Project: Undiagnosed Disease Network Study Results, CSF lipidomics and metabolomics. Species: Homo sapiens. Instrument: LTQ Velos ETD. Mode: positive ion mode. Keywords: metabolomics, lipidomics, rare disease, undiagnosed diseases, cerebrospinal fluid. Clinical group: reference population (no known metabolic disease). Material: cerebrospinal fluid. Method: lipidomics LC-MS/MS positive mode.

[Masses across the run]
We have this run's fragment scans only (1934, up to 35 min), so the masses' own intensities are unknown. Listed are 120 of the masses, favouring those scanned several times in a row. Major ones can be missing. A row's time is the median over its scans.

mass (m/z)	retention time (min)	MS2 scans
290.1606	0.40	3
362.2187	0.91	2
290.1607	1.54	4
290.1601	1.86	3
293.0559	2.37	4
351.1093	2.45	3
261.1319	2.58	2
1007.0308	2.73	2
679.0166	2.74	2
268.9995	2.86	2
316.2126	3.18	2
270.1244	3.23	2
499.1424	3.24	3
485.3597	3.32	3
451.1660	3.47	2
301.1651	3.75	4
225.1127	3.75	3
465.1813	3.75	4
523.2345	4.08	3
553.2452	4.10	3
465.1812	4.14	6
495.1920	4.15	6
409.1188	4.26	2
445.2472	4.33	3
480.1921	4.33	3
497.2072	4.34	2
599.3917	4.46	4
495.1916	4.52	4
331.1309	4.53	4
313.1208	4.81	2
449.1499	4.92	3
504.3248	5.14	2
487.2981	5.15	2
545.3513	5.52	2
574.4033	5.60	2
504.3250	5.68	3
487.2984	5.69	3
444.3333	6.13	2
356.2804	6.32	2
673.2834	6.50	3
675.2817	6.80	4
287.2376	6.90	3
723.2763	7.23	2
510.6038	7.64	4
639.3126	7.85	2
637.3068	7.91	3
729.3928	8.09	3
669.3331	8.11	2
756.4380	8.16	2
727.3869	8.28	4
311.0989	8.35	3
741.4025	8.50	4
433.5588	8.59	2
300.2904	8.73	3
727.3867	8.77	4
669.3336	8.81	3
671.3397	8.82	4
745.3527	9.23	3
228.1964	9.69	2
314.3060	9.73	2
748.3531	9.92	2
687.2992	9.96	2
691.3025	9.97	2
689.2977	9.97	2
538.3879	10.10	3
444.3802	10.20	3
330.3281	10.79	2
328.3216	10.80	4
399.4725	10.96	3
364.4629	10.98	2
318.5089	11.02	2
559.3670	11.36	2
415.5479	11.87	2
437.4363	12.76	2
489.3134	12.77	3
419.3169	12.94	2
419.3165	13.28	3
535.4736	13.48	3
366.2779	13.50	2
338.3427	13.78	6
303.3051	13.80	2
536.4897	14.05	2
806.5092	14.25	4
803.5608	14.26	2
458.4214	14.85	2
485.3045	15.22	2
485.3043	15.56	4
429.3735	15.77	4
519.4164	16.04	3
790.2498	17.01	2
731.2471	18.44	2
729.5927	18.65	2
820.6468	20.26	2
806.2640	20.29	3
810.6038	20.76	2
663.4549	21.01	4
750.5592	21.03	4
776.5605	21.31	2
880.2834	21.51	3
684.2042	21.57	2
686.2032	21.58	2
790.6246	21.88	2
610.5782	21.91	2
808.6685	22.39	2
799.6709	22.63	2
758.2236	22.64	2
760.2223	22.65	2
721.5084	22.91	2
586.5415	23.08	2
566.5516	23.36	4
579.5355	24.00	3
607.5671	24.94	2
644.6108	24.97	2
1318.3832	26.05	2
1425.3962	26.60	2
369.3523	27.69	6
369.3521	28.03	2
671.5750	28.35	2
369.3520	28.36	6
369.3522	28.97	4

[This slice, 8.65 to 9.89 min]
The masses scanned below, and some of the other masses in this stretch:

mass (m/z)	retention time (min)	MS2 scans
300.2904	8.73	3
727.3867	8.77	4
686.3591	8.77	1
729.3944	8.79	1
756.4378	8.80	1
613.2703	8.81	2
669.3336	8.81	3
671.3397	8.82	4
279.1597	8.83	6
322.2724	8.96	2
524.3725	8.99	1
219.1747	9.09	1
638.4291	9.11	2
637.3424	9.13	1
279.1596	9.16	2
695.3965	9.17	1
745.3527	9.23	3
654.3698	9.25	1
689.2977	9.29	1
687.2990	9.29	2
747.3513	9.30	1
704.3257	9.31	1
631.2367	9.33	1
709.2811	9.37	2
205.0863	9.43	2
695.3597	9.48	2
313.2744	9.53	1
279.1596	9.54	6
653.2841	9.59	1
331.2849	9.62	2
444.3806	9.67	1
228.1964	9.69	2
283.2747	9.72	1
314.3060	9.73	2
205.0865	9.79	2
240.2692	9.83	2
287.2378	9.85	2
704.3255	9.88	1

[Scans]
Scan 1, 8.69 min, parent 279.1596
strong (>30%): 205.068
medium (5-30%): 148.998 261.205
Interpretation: Composition C16H23O4+; not identified further. This scan alone may not settle the call. Some main peaks are unassigned, so the spectrum may be mixed.

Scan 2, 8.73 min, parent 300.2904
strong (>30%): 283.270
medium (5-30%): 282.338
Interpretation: Composition C18H38NO2+; not identified further. Some main peaks are unassigned, so the spectrum may be mixed.

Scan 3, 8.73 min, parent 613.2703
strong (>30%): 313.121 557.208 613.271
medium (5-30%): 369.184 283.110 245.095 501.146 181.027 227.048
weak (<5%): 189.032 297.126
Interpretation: Formula candidates: C30H47O9P2+, score 0.18. Mass differences fit C4H8 to 557.208.

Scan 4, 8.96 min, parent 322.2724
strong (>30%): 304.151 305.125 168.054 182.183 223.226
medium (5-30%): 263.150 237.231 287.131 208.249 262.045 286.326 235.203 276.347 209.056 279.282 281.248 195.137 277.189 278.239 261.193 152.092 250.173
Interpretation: Composition C18H37NNaO2+; not identified further. This ion alone may not settle the call.

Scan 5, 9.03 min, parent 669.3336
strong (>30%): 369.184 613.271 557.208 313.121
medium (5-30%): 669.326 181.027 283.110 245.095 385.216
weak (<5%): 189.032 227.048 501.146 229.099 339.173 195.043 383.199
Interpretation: Formula candidates: C34H55O9P2+, score 0.15. Mass differences fit C4H8 to 613.271.

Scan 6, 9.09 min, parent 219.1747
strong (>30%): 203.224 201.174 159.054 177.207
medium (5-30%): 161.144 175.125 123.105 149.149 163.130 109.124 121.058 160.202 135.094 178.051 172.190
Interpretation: Ion formula probably C15H23O+. This scan alone may not settle the call.

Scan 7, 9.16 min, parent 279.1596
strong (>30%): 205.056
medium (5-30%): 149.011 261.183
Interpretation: Composition C16H23O4+; not identified further. This scan alone may not settle the call. Some main peaks are unassigned, so the spectrum may be mixed.

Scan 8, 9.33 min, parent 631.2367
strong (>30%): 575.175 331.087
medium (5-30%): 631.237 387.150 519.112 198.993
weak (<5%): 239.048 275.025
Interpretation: Formula candidates: C36H41O6P2+, score 0.10. Mass differences fit C4H8 to 575.175.

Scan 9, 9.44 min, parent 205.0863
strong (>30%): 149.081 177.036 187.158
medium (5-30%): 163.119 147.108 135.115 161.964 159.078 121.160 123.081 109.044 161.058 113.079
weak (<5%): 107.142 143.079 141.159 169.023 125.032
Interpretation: Ion formula probably C12H13O3+. This scan alone may not settle the call. Some main peaks are unassigned, so the spectrum may be mixed.

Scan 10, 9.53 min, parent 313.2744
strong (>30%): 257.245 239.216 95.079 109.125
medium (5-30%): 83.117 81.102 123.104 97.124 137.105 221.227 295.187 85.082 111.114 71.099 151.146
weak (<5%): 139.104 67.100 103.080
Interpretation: Composition C19H37O3+; not identified further. This scan alone may not settle the call.

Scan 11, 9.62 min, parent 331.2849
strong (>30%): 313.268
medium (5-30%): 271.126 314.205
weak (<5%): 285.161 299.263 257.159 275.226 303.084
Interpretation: Ion formula probably C19H39O4+. Some main peaks are unassigned, so the spectrum may be mixed.

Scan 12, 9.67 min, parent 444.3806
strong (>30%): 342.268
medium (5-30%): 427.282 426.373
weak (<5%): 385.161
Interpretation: Formula candidates: C24H50N3O4+, score 0.09.

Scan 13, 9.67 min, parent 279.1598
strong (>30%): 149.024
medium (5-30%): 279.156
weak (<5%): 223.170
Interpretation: [M+H]+ of C16H22O4; a weak lead is Dibutyl phthalate, CCCCOC(=O)c1ccccc1C(=O)OCCCC or something close to it.

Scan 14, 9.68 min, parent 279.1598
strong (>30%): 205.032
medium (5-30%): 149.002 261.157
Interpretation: Composition C16H23O4+; not identified further. This scan alone may not settle the call. Some main peaks are unassigned, so the spectrum may be mixed.

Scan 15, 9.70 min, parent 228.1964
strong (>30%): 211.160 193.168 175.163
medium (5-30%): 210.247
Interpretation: Ion formula probably C13H26NO2+. This scan alone may not settle the call. Some main peaks are unassigned, so the spectrum may be mixed.

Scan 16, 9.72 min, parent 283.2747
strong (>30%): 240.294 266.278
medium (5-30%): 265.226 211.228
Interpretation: Ion formula probably C17H35N2O+. This scan alone may not settle the call. Some main peaks are unassigned, so the spectrum may be mixed.

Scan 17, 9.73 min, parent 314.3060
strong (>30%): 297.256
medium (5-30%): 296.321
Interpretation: Ion formula probably C19H40NO2+. Some main peaks are unassigned, so the spectrum may be mixed.

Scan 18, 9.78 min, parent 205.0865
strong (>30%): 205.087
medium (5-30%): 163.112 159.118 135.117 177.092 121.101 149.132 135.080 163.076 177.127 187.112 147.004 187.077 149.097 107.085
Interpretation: Ion formula probably C12H13O3+. This scan alone may not settle the call.

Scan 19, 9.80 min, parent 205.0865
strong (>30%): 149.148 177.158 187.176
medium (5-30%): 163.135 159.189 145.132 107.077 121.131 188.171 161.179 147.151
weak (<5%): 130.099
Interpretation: Ion formula probably C12H13O3+. This scan alone may not settle the call. Some main peaks are unassigned, so the spectrum may be mixed.

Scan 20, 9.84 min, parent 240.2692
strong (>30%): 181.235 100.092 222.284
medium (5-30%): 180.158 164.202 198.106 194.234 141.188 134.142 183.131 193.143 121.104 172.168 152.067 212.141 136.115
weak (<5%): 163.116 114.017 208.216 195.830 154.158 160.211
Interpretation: Ion formula probably C16H34N+.

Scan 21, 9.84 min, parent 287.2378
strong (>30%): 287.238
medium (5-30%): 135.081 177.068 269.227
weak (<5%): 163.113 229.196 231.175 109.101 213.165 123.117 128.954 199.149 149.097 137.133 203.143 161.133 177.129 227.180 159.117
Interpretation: Fragment formulas: 269.227 C20H29+, 231.175 C16H23O+, 229.196 C17H25+, 163.113 C11H15O+, 135.081 C9H11O+, 109.101 C8H13+. Likely formula C20H30O ([M+H]+, ion C20H31O+).

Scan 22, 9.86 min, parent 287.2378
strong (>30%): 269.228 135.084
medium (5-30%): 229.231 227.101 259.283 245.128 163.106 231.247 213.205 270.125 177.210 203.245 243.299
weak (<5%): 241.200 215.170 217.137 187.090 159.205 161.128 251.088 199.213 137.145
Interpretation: Ion formula probably C20H31O+.

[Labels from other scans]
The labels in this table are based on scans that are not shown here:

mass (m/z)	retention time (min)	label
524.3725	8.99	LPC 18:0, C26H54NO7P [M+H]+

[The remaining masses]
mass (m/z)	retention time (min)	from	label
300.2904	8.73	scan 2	probably C18H38NO2+ (the spectrum may be mixed)
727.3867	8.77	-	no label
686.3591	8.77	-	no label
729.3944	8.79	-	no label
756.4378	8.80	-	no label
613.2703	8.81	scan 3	no label
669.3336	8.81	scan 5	no label
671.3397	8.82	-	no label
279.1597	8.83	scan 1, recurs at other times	probably C16H23O4+ (the spectrum may be mixed) (perhaps background, or a peak's tail)
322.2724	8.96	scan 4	probably C18H37NNaO2+
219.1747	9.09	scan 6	tentatively C15H23O+
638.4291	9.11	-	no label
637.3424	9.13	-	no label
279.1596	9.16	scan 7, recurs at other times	probably C16H23O4+ (the spectrum may be mixed) (perhaps background, or a peak's tail)
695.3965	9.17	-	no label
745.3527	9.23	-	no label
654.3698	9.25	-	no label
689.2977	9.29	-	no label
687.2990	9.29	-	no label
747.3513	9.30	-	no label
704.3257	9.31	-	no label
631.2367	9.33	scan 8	no label
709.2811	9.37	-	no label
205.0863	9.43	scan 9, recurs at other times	tentatively C12H13O3+ (the spectrum may be mixed) (perhaps background, or a peak's tail)
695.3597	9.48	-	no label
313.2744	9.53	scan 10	probably C19H37O3+
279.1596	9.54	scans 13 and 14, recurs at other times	tentatively Dibutyl phthalate or an isomer, C16H22O4 [M+H]+, usually a lab contaminant (perhaps background, or a peak's tail)
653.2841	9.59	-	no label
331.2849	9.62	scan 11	tentatively C19H39O4+ (the spectrum may be mixed)
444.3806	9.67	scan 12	no label
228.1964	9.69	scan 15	tentatively C13H26NO2+ (the spectrum may be mixed)
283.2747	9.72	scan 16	tentatively C17H35N2O+ (the spectrum may be mixed)
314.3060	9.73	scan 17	tentatively C19H40NO2+ (the spectrum may be mixed)
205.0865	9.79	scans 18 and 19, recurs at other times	tentatively C12H13O3+ (perhaps background, or a peak's tail)
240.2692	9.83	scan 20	tentatively C16H34N+
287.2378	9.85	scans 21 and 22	probably C20H30O [M+H]+
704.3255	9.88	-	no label